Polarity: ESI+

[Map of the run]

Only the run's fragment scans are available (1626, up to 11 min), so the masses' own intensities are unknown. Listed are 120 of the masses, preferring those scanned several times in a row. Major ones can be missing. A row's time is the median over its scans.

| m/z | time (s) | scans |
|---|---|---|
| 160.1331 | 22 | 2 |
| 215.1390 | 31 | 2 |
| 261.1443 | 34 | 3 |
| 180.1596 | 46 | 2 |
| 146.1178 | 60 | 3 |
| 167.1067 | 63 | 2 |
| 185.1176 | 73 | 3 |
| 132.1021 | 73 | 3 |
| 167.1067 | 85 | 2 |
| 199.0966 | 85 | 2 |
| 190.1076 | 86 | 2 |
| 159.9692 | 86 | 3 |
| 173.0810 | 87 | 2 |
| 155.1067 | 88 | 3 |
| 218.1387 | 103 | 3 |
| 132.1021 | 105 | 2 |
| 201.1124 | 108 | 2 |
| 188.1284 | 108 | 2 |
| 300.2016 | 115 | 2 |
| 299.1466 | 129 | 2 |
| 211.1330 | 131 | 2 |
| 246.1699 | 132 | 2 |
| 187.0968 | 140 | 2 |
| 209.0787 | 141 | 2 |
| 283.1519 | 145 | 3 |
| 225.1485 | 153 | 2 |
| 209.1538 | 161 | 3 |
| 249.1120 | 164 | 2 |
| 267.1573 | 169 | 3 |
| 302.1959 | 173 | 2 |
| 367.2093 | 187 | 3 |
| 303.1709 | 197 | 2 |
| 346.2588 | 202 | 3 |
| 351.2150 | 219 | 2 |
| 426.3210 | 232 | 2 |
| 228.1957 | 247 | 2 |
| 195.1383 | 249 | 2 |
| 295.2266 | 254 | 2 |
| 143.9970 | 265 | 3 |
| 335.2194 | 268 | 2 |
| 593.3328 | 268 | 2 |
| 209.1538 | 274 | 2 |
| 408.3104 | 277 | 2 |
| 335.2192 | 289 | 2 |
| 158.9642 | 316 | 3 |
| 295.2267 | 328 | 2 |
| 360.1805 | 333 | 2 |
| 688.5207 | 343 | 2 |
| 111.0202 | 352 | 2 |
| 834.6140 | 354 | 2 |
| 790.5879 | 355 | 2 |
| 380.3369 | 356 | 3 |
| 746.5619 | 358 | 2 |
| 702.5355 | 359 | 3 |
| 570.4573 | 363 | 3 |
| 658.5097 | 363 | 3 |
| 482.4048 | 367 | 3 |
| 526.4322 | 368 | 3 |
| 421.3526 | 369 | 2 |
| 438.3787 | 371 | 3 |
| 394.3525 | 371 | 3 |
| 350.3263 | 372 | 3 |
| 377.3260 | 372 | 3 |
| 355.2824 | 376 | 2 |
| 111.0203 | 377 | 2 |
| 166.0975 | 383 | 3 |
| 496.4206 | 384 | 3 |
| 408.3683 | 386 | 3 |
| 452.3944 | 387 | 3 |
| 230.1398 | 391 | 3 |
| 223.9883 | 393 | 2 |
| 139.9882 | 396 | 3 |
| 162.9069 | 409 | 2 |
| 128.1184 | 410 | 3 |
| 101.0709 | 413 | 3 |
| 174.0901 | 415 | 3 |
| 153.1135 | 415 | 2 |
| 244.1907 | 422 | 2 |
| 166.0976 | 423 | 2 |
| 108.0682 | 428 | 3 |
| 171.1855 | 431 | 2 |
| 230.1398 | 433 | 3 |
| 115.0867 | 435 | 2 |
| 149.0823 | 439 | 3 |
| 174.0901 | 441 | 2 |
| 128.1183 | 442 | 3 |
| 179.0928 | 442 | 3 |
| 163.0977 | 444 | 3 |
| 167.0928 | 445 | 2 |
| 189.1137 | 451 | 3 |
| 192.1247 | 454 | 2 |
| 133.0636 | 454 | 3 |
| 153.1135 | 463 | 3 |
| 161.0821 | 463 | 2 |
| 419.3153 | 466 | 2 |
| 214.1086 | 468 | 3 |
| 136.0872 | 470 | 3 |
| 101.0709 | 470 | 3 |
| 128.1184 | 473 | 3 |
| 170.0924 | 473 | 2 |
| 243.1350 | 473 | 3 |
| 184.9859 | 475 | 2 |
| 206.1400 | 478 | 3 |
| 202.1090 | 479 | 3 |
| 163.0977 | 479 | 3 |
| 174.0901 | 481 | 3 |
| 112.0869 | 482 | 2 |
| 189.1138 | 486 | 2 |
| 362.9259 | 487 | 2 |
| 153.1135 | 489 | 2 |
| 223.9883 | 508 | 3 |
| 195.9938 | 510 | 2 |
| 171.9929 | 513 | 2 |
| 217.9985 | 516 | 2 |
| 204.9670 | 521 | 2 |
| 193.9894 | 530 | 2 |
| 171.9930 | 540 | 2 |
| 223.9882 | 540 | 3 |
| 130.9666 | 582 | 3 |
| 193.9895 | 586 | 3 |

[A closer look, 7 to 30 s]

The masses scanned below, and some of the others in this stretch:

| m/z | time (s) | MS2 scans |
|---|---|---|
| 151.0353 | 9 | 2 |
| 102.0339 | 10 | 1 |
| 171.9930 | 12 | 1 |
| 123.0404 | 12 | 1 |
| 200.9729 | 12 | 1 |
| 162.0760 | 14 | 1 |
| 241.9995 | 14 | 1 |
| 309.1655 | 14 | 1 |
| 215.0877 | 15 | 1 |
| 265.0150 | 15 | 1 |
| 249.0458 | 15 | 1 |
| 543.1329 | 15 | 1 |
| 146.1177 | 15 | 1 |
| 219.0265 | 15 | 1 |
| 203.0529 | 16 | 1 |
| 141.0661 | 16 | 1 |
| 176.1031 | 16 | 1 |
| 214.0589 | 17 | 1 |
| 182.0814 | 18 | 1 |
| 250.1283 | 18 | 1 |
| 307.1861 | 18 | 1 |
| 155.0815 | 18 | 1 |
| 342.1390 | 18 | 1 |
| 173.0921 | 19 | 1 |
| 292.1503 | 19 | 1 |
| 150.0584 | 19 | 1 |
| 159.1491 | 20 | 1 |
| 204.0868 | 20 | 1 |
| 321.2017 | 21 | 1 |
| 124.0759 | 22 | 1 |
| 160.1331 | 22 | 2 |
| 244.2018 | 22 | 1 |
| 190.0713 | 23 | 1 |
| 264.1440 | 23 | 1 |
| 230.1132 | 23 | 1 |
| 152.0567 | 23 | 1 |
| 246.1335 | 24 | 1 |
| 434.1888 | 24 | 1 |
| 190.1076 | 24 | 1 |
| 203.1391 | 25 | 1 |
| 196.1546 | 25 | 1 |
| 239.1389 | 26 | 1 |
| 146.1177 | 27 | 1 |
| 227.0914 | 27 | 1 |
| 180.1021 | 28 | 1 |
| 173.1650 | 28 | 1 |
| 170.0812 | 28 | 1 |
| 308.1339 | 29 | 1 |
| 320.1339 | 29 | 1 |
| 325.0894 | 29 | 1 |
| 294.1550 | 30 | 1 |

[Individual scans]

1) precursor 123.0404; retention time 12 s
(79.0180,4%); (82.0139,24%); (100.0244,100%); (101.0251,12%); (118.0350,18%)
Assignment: Reads as magnesium adduct ion (MgC4H7N2O+). Confidence 0.60.

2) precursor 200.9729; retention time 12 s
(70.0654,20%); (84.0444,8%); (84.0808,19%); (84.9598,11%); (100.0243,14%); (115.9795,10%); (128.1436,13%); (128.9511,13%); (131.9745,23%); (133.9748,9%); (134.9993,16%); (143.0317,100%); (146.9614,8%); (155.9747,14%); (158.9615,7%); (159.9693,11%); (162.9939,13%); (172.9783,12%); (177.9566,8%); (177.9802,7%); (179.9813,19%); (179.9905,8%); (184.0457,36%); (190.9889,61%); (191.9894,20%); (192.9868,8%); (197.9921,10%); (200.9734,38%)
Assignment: Reads as calcium adduct ion (CaC8H3NO3+). A better scan would help confirm this. Confidence 0.91.

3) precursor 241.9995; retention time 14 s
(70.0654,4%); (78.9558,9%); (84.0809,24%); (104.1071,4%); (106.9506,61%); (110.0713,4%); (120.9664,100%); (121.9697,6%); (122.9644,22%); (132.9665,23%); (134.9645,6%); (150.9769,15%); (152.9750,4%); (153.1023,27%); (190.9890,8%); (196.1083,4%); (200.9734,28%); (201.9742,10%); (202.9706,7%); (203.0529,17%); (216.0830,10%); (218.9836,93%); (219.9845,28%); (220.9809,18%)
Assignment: Likely inorganic or metal-containing ion. Confidence 0.80.

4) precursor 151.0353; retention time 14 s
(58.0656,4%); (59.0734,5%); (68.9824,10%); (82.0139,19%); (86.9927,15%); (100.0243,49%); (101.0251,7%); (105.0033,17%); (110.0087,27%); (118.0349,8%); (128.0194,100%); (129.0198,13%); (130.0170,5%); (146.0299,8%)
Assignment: Reads as magnesium adduct ion (MgC5H7N2O2+). Confidence 0.79.

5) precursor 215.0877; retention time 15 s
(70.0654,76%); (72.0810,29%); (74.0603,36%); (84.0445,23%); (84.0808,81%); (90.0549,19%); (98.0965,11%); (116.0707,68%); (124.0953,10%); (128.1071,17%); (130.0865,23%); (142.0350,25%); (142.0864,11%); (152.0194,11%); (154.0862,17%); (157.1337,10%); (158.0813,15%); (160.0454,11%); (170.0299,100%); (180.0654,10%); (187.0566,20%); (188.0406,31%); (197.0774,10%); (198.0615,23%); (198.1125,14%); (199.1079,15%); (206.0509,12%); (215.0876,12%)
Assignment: Precursor loses NH3 to 198.0615, C2H4 to 187.0566, C2H7N to 170.0299. No confident formula. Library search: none.

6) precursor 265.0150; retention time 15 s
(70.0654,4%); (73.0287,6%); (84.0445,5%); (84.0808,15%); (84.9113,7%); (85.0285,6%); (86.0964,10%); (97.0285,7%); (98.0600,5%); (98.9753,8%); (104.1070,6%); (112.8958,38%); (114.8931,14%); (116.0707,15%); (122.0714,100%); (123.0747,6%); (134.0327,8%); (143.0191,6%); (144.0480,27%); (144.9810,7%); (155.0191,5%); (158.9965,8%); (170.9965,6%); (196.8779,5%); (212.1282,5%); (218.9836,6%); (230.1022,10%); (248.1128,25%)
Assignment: Reads as calcium adduct ion (CaC12H10O3Na+). A better scan would help confirm this. Confidence 0.72.

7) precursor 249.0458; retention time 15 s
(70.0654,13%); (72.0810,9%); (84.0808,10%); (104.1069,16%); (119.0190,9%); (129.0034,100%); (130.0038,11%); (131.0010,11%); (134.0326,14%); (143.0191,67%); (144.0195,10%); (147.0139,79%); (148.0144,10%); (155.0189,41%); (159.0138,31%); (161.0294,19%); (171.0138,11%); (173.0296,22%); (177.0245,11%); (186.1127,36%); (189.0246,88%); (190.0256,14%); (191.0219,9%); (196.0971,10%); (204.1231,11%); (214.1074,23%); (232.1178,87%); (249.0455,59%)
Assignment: Precursor loses C2H4O2 to 189.0246. No confident formula. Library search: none.

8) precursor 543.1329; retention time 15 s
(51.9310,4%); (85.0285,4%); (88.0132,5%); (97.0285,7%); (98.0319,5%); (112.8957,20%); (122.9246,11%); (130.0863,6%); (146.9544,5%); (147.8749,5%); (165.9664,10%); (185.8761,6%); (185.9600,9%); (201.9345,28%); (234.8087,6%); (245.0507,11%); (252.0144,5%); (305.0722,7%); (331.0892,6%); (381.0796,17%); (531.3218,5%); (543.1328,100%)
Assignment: Precursor loses C6H10O5 to 381.0796. Low-mass fragments fit 130.0863 C6H12NO2+, 97.0285 C5H5O2+, 85.0285 C4H5O2+. No confident formula. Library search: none.

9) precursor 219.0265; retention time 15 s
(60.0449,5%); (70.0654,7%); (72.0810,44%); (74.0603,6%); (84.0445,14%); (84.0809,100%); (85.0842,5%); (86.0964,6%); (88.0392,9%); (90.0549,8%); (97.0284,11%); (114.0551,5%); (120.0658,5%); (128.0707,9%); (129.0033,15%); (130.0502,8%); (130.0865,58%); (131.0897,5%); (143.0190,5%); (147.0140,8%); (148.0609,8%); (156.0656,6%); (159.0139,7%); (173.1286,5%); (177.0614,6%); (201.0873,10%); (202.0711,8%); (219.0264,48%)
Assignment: Low-mass fragments fit 130.0502 C5H8NO3+, 114.0551 C5H8NO2+, 97.0284 C5H5O2+, 90.0549 C3H8NO2+, 88.0392 C3H6NO2+, 84.0445 C4H6NO+, 74.0603 C3H8NO+, 70.0654 C4H8N+, 60.0449 C2H6NO+. No confident formula. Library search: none.

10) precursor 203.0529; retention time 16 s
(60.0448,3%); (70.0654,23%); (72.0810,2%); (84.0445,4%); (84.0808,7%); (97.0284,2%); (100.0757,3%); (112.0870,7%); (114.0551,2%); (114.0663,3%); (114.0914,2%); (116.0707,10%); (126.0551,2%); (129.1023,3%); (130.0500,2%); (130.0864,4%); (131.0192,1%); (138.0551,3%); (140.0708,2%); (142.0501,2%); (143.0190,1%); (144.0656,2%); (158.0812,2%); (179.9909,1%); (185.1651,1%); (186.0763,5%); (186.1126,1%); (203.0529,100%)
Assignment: Low-mass fragments fit 138.0551 C7H8NO2+, 130.0500 C5H8NO3+, 126.0551 C6H8NO2+, 84.0445 C4H6NO+, 60.0448 C2H6NO+. Commonly read as 84.0445 (glutamate or glutamine fragment), though other structures fit. No confident formula. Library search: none.

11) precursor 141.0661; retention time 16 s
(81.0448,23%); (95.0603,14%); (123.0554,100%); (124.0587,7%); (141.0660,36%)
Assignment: [M+H]+ of C6H8N2O2; best candidate, uncertain: imidazole propionate, O=C(O)CCc1c[nH]cn1. Confidence 0.53. Likely class: Azoles.
Peak formulas, by exact mass: 81.0448: C4H5N2+; 95.0603: C5H7N2+; 123.0554: C6H7N2O+; 141.0660: C6H9N2O2+ (precursor)
Structure candidates for C6H8N2O2 [M+H]+, most likely first: imidazole propionate, O=C(O)CCc1c[nH]cn1 (0.53); 2-(1,2-dihydropyrazin-2-yl)acetic acid, O=C(O)CC1C=NC=CN1 (0.05); something else (0.42)

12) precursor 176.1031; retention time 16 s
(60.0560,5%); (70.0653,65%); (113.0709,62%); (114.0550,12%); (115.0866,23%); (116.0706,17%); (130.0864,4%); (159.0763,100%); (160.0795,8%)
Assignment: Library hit: Citrulline; C6H13N3O3; [M+H]+; NC(=O)NCCCC(N)C(=O)O. Compound class: Organic acids and derivatives / Carboxylic acids and derivatives.
Peak formulas, by exact mass: 70.0653: C4H8N+; 113.0709: C5H9N2O+; 114.0550: C5H8NO2+; 115.0866: C5H11N2O+; 116.0706: C5H10NO2+ (*CCCC(N)C(=O)O); 159.0763: C6H11N2O3+

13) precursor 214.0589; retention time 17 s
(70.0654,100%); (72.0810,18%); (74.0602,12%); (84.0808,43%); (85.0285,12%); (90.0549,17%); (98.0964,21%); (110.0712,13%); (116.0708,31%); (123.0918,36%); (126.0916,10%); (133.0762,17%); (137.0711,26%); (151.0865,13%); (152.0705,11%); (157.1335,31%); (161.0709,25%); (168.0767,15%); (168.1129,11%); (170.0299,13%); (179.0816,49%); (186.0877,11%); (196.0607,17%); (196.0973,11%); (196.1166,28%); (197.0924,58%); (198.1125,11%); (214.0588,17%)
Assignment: Elutes with scan 12, and together they fit one molecule, C6H13N3O3, as [M+H]+ there and [M+K]+ here. The ion is then C6H13KN3O3+.

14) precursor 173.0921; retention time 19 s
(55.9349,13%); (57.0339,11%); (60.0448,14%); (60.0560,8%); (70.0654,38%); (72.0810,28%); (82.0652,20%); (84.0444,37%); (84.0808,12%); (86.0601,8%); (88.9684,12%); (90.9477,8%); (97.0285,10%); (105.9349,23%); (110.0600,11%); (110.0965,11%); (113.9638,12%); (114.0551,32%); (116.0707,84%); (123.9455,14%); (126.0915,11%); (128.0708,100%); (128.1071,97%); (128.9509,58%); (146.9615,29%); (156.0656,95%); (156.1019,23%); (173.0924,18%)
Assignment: C7H13N2O3+; most likely C7H12N2O3 as [M+H]+. No structure assigned. Confidence 0.76.
Peak formulas, by exact mass: 57.0339: C3H5O+; 60.0448: C2H6NO+; 70.0654: C4H8N+; 72.0810: C4H10N+; 82.0652: C5H8N+; 84.0444: C4H6NO+; 84.0808: C5H10N+; 86.0601: C4H8NO+; 97.0285: C5H5O2+; 110.0600: C6H8NO+; 114.0551: C5H8NO2+; 116.0707: C5H10NO2+; 128.0708: C6H10NO2+; 156.0656: C7H10NO3+; 173.0924: C7H13N2O3+ (precursor)
Structure candidates for C7H12N2O3 [M+H]+, most likely first: Glycyl-L-proline, NCC(=O)N1CCCC1C(=O)O (0.11); something else (0.89)

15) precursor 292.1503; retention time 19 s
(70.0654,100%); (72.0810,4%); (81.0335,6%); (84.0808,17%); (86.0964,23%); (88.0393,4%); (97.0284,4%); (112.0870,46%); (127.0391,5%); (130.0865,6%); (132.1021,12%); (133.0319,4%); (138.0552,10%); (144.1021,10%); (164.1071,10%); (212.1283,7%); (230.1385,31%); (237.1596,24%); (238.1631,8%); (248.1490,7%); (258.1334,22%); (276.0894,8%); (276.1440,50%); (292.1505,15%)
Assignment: Ion formula probably C11H22N3O6+. This ion alone may not settle the call. Confidence 0.75.
Peak formulas, by exact mass: 70.0654: C4H8N+; 72.0810: C4H10N+; 81.0335: C5H5O+; 84.0808: C5H10N+; 86.0964: C5H12N+; 88.0393: C3H6NO2+; 97.0284: C5H5O2+; 112.0870: C5H10N3+; 127.0391: C6H7O3+; 130.0865: C6H12NO2+; 132.1021: C6H14NO2+; 138.0552: C7H8NO2+; 144.1021: C7H14NO2+; 164.1071: C10H14NO+; 292.1505: C11H22N3O6+ (precursor)

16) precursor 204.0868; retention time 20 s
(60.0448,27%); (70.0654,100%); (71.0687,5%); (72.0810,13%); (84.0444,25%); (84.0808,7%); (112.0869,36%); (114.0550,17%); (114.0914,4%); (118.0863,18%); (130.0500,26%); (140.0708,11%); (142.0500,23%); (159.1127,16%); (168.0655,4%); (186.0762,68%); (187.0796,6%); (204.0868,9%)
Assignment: C8H14NO5+; most likely C8H13NO5 as [M+H]+. No structure assigned. Confidence 0.85.
Peak formulas, by exact mass: 60.0448: C2H6NO+; 70.0654: C4H8N+; 72.0810: C4H10N+; 84.0444: C4H6NO+; 84.0808: C5H10N+; 114.0550: C5H8NO2+; 118.0863: C5H12NO2+; 130.0500: C5H8NO3+; 140.0708: C7H10NO2+; 142.0500: C6H8NO3+; 168.0655: C8H10NO3+; 186.0762: C8H12NO4+; 204.0868: C8H14NO5+ (precursor)

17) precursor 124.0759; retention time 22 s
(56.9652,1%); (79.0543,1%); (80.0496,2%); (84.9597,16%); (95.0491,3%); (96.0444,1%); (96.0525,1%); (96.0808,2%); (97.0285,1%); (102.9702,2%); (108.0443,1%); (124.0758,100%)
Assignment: The ion is C7H10NO+. A better scan would help confirm this.

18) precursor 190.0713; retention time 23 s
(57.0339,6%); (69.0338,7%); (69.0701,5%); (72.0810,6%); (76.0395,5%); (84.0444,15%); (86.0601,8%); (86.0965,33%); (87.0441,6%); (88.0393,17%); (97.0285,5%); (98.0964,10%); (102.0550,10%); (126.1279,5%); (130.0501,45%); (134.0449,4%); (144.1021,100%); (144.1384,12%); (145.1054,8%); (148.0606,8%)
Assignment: The ion is C7H12NO5+. Confidence 1.00. Likely class: Carboxylic acids and derivatives.
Peak formulas, by exact mass: 57.0339: C3H5O+; 69.0338: C4H5O+; 69.0701: C5H9+; 72.0810: C4H10N+; 76.0395: C2H6NO2+; 84.0444: C4H6NO+; 86.0601: C4H8NO+; 87.0441: C4H7O2+; 88.0393: C3H6NO2+; 97.0285: C5H5O2+; 102.0550: C4H8NO2+; 130.0501: C5H8NO3+; 134.0449: C4H8NO4+; 148.0606: C5H10NO4+

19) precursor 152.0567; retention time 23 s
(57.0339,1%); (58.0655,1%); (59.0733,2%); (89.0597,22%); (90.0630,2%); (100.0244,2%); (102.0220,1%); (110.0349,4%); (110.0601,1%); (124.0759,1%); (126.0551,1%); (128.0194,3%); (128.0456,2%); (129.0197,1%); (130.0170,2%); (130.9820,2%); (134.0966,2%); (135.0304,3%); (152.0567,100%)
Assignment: The ion is C5H6N5O+.

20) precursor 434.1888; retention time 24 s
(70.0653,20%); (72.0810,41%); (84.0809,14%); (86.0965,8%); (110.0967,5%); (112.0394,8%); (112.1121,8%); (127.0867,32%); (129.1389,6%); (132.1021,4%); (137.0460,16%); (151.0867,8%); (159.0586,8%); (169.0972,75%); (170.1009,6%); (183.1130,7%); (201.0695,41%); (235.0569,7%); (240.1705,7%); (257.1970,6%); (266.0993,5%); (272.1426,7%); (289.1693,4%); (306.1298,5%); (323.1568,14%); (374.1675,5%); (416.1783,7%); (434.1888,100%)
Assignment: C17H32N5O4S2+; most likely C17H31N5O4S2 as [M+H]+. No structure assigned. Confidence 0.86. Likely class: Carboxylic acids and derivatives.
Peak formulas, by exact mass: 70.0653: C4H8N+; 72.0810: C4H10N+; 84.0809: C5H10N+; 86.0965: C5H12N+; 110.0967: C7H12N+; 112.0394: C5H6NO2+; 112.1121: C7H14N+; 127.0867: C6H11N2O+; 129.1389: C7H17N2+; 132.1021: C6H14NO2+; 151.0867: C8H11N2O+; 159.0586: C6H11N2OS+; 169.0972: C8H13N2O2+; 183.1130: C9H15N2O2+; 240.1705: C12H22N3O2+; 257.1970: C12H25N4O2+; 266.0993: C9H20N3O2S2+; 272.1426: C12H22N3O2S+; 289.1693: C12H25N4O2S+; 306.1298: C12H24N3O2S2+; 323.1568: C12H27N4O2S2+; 374.1675: C15H28N5O2S2+; 416.1783: C17H30N5O3S2+; 434.1888: C17H32N5O4S2+ (precursor)

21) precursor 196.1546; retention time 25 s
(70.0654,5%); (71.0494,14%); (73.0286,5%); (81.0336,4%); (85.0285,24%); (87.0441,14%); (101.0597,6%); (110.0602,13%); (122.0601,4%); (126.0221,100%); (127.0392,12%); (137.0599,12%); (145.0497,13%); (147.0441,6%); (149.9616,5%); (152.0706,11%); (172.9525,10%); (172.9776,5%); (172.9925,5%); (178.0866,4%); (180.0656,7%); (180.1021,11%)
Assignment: No confident formula. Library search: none.

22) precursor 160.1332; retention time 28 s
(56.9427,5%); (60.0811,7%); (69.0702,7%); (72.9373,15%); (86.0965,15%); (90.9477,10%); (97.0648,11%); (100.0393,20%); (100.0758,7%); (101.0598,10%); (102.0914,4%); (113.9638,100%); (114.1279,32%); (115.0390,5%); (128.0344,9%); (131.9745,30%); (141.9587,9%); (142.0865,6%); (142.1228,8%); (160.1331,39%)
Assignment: The ion is C8H18NO2+. Some main peaks are unassigned, so the spectrum may be mixed.

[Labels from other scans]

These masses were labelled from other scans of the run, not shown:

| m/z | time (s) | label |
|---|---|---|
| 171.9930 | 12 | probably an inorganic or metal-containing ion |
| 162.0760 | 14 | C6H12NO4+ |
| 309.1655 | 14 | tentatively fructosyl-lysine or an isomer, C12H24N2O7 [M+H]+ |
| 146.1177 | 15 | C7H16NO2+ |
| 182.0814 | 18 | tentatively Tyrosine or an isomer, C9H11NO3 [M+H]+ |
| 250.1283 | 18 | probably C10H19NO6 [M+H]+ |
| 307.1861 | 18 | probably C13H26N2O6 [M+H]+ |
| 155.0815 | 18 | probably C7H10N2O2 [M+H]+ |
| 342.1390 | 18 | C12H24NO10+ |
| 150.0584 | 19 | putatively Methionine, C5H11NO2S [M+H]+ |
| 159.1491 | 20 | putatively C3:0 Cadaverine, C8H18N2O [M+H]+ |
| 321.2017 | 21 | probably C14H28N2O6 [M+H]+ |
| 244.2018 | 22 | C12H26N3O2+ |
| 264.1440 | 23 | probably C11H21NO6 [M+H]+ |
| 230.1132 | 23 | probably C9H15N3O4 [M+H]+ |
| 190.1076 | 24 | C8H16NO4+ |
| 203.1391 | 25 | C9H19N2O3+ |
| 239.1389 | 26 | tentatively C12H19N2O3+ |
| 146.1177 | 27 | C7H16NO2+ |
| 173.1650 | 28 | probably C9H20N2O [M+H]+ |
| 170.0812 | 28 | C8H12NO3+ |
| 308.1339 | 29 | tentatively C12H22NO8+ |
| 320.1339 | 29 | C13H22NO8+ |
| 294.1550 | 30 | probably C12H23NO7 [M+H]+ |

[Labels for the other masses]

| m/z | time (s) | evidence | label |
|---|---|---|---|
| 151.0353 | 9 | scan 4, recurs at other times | probably a magnesium adduct ion (perhaps background, or a peak's tail) |
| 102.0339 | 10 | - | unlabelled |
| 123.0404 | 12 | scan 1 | probably a magnesium adduct ion |
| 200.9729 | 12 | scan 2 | probably a calcium adduct ion |
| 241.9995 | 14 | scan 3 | probably an inorganic or metal-containing ion |
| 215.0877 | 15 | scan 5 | unlabelled |
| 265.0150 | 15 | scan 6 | probably a calcium adduct ion |
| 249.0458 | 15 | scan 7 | unlabelled |
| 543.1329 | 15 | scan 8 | unlabelled |
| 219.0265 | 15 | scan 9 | unlabelled |
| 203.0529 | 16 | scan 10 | unlabelled |
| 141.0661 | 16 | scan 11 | tentatively imidazole propionate, C6H8N2O2 [M+H]+ |
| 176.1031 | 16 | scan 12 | putatively Citrulline, C6H13N3O3 [M+H]+ |
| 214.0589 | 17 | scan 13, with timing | probably [M+K]+ of the molecule that gives 176.1031 (putatively Citrulline) |
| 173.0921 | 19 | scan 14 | probably C7H12N2O3 [M+H]+ |
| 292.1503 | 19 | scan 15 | tentatively C11H22N3O6+ |
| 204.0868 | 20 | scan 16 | probably C8H13NO5 [M+H]+ |
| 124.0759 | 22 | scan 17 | probably C7H10NO+ |
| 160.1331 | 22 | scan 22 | probably C8H18NO2+ (the spectrum may be mixed) |
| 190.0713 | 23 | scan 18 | C7H12NO5+ |
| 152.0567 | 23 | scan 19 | probably C5H6N5O+ |
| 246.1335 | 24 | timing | probably [M+H-H2O]+ of the molecule that gives 264.1440 (C11H21NO6) |
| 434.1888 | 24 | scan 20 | probably C17H31N5O4S2 [M+H]+ |
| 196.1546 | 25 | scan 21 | unlabelled |
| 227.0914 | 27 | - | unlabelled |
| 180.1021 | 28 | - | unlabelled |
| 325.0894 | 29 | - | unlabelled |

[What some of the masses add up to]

- At 16 s, 2 masses probably come from one molecule, putatively Citrulline (C6H13N3O3): 176.1031 [M+H]+ and 214.0589 [M+K]+.
- At 23 s, 2 masses probably come from one molecule, C11H21NO6: 264.1440 [M+H]+ and 246.1335 [M+H-H2O]+.